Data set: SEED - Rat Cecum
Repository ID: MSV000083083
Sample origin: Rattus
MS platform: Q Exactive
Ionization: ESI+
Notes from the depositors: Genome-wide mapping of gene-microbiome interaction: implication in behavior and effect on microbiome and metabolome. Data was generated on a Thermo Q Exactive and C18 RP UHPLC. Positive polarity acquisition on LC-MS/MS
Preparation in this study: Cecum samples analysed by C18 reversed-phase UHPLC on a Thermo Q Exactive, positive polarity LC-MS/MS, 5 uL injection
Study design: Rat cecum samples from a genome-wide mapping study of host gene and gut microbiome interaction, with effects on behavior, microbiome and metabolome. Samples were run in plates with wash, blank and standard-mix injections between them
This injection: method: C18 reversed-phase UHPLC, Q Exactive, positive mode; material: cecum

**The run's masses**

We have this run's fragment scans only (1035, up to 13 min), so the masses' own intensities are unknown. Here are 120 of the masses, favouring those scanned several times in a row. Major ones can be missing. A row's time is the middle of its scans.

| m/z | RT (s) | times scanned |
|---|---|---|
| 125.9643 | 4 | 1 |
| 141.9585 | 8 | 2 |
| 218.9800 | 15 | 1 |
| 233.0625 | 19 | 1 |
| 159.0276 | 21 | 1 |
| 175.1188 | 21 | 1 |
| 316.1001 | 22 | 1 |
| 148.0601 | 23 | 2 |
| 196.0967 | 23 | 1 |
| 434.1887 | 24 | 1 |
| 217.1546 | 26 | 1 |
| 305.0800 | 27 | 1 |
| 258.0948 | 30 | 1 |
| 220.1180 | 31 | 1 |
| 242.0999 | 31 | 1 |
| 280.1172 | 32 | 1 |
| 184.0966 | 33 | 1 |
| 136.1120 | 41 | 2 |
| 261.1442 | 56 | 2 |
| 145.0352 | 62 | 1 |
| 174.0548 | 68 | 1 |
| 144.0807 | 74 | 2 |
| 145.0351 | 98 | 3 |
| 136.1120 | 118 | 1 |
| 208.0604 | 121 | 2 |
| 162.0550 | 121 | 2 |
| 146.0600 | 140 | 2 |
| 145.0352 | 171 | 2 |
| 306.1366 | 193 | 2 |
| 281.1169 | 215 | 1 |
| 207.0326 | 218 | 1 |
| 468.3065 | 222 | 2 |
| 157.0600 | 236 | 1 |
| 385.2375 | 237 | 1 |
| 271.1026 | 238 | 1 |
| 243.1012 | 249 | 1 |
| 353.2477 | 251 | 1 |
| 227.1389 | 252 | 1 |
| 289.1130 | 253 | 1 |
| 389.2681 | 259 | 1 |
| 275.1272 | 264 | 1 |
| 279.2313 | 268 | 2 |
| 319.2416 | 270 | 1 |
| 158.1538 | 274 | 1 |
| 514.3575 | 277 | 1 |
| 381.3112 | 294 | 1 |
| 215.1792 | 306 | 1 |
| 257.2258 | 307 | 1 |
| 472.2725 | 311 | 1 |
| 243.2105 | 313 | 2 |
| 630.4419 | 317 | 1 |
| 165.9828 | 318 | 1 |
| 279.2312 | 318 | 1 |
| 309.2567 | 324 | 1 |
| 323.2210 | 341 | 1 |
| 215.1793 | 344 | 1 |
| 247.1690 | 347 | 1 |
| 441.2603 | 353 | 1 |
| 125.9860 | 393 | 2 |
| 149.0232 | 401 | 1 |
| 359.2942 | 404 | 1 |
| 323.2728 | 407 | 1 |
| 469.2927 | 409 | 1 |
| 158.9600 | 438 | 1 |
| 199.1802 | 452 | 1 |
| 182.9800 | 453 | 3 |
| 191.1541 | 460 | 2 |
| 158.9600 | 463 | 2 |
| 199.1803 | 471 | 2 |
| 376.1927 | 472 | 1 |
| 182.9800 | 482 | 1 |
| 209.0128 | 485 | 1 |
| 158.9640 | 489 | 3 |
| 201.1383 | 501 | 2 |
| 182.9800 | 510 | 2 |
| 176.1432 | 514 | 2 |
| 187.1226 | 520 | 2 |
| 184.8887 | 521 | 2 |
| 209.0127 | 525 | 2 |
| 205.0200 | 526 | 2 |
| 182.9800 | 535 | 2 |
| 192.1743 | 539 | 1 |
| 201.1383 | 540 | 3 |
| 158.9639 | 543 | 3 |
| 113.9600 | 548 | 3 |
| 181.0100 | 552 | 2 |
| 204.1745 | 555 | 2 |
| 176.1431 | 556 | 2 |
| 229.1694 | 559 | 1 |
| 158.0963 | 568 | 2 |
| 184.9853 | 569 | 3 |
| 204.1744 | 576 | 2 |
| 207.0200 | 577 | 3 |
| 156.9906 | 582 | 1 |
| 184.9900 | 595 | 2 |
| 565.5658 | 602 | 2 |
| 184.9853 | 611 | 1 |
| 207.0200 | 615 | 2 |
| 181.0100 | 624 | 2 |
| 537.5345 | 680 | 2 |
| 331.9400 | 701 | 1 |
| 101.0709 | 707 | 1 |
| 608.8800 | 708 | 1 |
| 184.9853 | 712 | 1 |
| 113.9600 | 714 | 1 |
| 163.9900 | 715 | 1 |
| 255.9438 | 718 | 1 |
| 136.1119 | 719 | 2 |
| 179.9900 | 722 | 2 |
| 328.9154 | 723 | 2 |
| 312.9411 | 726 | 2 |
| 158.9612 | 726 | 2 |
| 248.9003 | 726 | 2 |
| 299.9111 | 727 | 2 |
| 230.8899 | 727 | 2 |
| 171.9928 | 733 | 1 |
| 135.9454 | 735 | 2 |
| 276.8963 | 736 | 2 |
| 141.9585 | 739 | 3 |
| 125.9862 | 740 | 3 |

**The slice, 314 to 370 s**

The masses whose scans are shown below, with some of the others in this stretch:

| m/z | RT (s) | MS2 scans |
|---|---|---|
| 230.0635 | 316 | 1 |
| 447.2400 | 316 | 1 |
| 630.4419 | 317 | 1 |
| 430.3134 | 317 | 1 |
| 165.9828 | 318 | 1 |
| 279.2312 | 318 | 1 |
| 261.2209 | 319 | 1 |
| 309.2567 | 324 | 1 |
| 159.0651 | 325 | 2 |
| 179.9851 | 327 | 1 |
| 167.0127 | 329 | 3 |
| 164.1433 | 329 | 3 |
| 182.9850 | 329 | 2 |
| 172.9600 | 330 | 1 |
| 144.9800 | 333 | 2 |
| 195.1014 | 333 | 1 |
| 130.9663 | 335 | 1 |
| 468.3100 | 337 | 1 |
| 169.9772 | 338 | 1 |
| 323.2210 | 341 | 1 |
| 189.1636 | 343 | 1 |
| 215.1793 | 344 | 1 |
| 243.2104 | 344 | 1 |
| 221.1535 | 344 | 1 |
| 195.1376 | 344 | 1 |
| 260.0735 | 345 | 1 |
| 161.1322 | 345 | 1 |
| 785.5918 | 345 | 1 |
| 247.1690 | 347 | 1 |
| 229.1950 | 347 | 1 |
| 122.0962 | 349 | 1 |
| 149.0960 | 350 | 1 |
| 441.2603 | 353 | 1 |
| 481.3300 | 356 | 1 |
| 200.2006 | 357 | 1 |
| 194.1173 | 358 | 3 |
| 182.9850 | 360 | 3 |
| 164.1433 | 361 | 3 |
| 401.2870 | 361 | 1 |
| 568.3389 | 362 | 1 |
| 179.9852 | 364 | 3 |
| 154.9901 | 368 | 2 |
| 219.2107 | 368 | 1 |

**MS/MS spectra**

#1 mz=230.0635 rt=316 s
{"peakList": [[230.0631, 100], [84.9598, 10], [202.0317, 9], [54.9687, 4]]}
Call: Best ion formula, uncertain: C13H12NOS+. This scan alone may not settle the call.

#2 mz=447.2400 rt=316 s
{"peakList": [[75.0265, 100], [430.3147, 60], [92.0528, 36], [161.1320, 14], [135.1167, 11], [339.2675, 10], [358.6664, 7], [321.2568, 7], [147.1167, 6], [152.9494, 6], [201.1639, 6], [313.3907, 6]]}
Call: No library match. No formula scored well. By mass alone: 161.1320 C12H17+, 147.1167 C11H15+, 135.1167 C10H15+.

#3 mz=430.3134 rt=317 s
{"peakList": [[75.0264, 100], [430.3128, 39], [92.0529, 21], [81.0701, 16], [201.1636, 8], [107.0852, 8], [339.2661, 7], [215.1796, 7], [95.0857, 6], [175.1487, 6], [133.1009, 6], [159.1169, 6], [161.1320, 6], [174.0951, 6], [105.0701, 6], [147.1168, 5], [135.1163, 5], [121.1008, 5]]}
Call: Likely formula C27H47NO3S ([M+H-2H2O]+, ion C27H44NOS+).
Peak assignments:
75.0264 C3H7S+
81.0701 C6H9+
92.0529 C3H10NS+
95.0857 C7H11+
105.0701 C8H9+
107.0852 C8H11+
121.1008 C9H13+
133.1009 C10H13+
135.1163 C10H15+
147.1168 C11H15+
159.1169 C12H15+
161.1320 C12H17+
174.0951 C8H16NOS+
175.1487 C13H19+
201.1636 C15H21+
215.1796 C16H23+
430.3128 C27H44NOS+ precursor
Structure candidates for C27H47NO3S [M+H-2H2O]+, most likely first:
CSCCNC(=O)CCC(C)C1CCC2C3C(O)CC4CC(O)CCC4(C)C3CCC12C 0.24
CSCCNC(=O)CCC(C)C1CCC2C3CC(O)C4CC(O)CCC4(C)C3CCC12C (in silico) 0.11
CSCCNC(=O)CCC(C)C1CCC2C3CCC4CC(O)CCC4(C)C3CC(O)C12C 0.04
other 0.61

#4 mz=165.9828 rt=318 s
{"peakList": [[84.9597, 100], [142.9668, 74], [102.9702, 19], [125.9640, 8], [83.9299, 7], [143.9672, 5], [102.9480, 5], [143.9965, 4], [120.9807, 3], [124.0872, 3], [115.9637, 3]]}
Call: Likely inorganic or metal-containing ion.

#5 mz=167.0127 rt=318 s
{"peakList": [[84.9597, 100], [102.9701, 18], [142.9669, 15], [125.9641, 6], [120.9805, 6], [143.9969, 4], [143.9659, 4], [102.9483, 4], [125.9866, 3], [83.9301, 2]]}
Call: Likely inorganic or metal-containing ion.

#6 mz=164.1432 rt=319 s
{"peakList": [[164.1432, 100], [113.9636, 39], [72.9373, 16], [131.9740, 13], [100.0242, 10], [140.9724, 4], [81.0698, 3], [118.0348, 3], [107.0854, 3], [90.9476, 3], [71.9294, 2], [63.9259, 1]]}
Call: Composition C11H18N+; not identified further. This ion alone may not settle the call.

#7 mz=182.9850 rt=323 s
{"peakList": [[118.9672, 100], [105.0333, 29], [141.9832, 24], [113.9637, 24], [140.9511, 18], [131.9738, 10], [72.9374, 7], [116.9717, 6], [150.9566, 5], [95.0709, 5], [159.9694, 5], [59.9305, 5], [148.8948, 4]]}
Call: Likely inorganic or metal-containing ion.

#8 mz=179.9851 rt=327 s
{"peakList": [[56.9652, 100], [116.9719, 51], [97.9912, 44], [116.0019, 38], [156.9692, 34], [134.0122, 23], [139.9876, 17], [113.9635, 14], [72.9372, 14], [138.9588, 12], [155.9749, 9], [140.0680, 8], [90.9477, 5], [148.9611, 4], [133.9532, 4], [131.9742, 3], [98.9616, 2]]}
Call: Likely inorganic or metal-containing ion.

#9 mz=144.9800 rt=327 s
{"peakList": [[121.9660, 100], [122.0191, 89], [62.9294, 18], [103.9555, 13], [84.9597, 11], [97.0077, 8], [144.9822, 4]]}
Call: Likely inorganic or metal-containing ion.

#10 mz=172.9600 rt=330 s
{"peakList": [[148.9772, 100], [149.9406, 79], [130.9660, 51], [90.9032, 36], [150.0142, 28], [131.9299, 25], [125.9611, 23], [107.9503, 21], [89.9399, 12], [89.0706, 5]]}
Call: Likely inorganic or metal-containing ion.

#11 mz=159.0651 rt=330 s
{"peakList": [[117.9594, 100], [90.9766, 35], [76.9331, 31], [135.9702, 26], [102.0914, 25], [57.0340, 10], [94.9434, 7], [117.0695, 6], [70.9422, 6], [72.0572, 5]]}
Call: Likely inorganic or metal-containing ion. This scan alone may not settle the call.

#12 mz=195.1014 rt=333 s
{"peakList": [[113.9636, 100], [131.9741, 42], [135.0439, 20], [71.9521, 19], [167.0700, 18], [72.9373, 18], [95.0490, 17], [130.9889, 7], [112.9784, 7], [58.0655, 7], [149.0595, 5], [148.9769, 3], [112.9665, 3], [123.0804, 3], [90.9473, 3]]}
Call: Likely formula C11H14O3 ([M+H]+, ion C11H15O3+). Some main peaks are unassigned, so the spectrum may be mixed.

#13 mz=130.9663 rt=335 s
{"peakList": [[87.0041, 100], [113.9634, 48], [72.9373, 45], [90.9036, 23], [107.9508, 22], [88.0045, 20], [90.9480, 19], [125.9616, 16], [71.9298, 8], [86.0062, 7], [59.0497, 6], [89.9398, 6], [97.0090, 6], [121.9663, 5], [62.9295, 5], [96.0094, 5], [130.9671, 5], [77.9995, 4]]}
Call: Likely inorganic or metal-containing ion.

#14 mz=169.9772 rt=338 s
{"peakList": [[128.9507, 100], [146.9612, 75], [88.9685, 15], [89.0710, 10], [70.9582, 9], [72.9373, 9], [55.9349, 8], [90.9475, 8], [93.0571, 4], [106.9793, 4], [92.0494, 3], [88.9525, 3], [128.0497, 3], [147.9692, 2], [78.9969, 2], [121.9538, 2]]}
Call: Likely inorganic or metal-containing ion.

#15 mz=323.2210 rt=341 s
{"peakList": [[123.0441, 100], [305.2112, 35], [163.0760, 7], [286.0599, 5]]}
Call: Likely formula C19H30O4 ([M+H]+, ion C19H31O4+).
Peak assignments:
123.0441 C7H7O2+
163.0760 C10H11O2+
305.2112 C19H29O3+ (H2O lost)
Structure candidates for C19H30O4 [M+H]+, most likely first:
1-(3,5-dihydroxyphenyl)-12-hydroxytridecan-2-one, CC(O)CCCCCCCCCC(=O)Cc1cc(O)cc(O)c1 0.24
13-(3,5-dihydroxyphenyl)-12-hydroxytridecan-6-one, CCCCCC(=O)CCCCCC(O)Cc1cc(O)cc(O)c1 0.06
other 0.70

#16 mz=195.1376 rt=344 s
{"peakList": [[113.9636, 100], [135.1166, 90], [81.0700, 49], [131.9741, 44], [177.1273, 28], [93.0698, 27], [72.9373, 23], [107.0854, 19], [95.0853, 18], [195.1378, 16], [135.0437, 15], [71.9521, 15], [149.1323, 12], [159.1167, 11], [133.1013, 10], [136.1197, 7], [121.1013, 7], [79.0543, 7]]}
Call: Likely formula C12H18O2 ([M+H]+, ion C12H19O2+).
Peak assignments:
79.0543 C6H7+
81.0700 C6H9+
93.0698 C7H9+
95.0853 C7H11+
107.0854 C8H11+ (C4H8O2 lost)
121.1013 C9H13+ (C3H6O2 lost)
133.1013 C10H13+ (C2H6O2 lost)
135.1166 C10H15+ (C2H4O2 lost)
149.1323 C11H17+ (CH2O2 lost)
159.1167 C12H15+ (2 H2O lost)
177.1273 C12H17O+ (H2O lost)
195.1378 C12H19O2+ precursor

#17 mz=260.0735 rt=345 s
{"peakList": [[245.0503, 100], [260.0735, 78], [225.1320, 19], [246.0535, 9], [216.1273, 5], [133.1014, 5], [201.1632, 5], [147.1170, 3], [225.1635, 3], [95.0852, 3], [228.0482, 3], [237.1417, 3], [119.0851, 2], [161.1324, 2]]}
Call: Best ion formula, uncertain: C14H14NO2S+.
Peak assignments:
245.0503 C13H11NO2S+•
260.0735 C14H14NO2S+ precursor

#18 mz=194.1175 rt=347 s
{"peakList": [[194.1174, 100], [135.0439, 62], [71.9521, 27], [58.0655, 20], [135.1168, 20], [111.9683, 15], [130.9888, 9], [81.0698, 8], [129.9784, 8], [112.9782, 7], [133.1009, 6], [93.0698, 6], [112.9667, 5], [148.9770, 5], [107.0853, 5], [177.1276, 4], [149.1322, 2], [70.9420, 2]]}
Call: Likely formula C11H16NO2 ([M]+, ion C11H16NO2+).
Peak assignments:
58.0655 C3H8N+
81.0698 C6H9+
93.0698 C7H9+
107.0853 C8H11+ (C3H5NO2 lost)
133.1009 C10H13+ (CH3NO2 lost)
135.0439 C8H7O2+ (C3H9N lost)
135.1168 C10H15+ (CHNO2 lost)
194.1174 C11H16NO2+ precursor
Structure candidates for C11H16NO2 [M]+, most likely first:
(4-carboxyphenyl)methyl-trimethylazanium, C[N+](C)(C)Cc1ccc(C(=O)O)cc1 0.48
(3-carboxyphenyl)methyl-trimethylazanium, C[N+](C)(C)Cc1cccc(C(=O)O)c1 0.03
other 0.49

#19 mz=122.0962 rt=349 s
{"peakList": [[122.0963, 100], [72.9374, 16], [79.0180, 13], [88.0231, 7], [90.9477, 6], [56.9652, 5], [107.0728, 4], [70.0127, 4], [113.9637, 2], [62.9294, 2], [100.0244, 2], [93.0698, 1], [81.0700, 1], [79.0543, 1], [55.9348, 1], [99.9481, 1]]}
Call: Composition C8H12N+; not identified further. This scan alone may not settle the call.

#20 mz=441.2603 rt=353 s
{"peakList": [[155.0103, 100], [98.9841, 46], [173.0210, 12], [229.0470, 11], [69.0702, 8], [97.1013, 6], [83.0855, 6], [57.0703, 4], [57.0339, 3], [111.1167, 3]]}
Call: Tentatively the lipid LPG O-14:1 (C20H41O8P, [M+H]+).
Peak assignments:
69.0702 C5H9+
83.0855 C6H11+
97.1013 C7H13+
98.9841 H4O4P+
155.0103 C3H8O5P+
173.0210 C3H10O6P+
229.0470 C6H14O7P+

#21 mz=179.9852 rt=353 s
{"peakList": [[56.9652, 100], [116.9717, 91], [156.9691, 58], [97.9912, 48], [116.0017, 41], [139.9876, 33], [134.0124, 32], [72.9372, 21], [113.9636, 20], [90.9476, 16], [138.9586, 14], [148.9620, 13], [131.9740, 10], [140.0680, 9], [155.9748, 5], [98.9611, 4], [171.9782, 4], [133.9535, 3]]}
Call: Likely inorganic or metal-containing ion.

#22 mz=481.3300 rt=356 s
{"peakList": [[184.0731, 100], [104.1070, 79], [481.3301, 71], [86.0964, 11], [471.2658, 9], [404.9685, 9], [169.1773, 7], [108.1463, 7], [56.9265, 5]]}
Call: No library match. No formula scored well. By mass alone: 104.1070 C5H14NO+, 86.0964 C5H12N+. Possible markers: 104.1070 (choline).

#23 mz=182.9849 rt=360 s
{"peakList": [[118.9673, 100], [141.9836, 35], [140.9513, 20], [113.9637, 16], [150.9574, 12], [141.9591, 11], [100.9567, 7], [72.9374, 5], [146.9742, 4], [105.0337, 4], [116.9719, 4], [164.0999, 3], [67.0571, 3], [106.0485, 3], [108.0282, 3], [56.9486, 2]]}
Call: Likely inorganic or metal-containing ion.

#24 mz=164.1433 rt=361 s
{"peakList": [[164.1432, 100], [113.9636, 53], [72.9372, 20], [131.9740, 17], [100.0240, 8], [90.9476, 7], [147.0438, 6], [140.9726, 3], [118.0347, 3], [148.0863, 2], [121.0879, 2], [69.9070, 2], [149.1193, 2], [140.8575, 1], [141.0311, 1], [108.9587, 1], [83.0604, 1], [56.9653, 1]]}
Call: Likely inorganic or metal-containing ion.

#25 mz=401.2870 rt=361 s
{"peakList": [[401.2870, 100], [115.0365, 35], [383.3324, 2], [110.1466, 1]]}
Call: Likely formula C20H42O6 ([M+Na]+, ion C20H42NaO6+). This scan alone may not settle the call.
Peak assignments:
115.0365 C3H8NaO3+
401.2870 C20H42NaO6+ precursor

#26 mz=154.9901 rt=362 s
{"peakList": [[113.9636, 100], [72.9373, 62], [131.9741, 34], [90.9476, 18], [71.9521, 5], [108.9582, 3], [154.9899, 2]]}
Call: Likely inorganic or metal-containing ion.

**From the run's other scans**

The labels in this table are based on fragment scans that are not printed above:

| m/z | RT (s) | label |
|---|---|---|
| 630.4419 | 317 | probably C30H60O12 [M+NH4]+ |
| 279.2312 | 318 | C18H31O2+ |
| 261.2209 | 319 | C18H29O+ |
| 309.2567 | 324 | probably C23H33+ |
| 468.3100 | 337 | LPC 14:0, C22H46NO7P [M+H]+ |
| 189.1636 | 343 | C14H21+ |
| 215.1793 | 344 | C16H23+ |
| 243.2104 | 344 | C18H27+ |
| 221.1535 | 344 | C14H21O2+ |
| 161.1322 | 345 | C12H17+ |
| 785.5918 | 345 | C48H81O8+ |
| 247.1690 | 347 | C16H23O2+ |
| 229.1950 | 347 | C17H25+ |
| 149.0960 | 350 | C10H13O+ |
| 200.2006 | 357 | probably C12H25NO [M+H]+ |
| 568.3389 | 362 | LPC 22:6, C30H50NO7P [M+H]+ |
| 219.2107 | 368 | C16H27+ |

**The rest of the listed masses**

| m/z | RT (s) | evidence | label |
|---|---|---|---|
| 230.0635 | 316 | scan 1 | tentatively C13H12NOS+ |
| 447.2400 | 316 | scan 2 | unlabelled |
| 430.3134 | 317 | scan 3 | probably C27H47NO3S [M+H-2H2O]+ |
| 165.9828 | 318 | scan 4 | probably an inorganic or metal-containing ion |
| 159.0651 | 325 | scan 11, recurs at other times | probably an inorganic or metal-containing ion (perhaps background, or a peak's tail) |
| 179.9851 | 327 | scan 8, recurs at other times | probably an inorganic or metal-containing ion (perhaps background, or a peak's tail) |
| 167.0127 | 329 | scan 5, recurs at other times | probably an inorganic or metal-containing ion (perhaps background, or a peak's tail) |
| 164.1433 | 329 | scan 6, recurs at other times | probably C11H18N+ (perhaps background, or a peak's tail) |
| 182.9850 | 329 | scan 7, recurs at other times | probably an inorganic or metal-containing ion (perhaps background, or a peak's tail) |
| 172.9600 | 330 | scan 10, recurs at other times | probably an inorganic or metal-containing ion (perhaps background, or a peak's tail) |
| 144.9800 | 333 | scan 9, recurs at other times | probably an inorganic or metal-containing ion (perhaps background, or a peak's tail) |
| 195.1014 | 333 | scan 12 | probably C11H14O3 [M+H]+ (the spectrum may be mixed) |
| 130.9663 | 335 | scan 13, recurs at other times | probably an inorganic or metal-containing ion (perhaps background, or a peak's tail) |
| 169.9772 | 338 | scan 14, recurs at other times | probably an inorganic or metal-containing ion (perhaps background, or a peak's tail) |
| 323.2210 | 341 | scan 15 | probably C19H30O4 [M+H]+ |
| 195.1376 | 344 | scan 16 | probably C12H18O2 [M+H]+ |
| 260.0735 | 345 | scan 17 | tentatively C14H14NO2S+ |
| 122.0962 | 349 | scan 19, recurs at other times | probably C8H12N+ (perhaps background, or a peak's tail) |
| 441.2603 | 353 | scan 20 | tentatively LPG O-14:1, C20H41O8P [M+H]+ |
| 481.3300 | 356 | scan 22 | unlabelled |
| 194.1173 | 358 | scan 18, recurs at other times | probably C11H16NO2 [M]+ (perhaps background, or a peak's tail) |
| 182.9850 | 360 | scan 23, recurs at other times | probably an inorganic or metal-containing ion (perhaps background, or a peak's tail) |
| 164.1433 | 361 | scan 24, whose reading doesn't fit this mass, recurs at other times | unlabelled (perhaps background, or a peak's tail) |
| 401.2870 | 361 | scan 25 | probably C20H42O6 [M+Na]+ |
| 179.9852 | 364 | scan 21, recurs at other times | probably an inorganic or metal-containing ion (perhaps background, or a peak's tail) |
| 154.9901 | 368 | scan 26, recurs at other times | probably an inorganic or metal-containing ion (perhaps background, or a peak's tail) |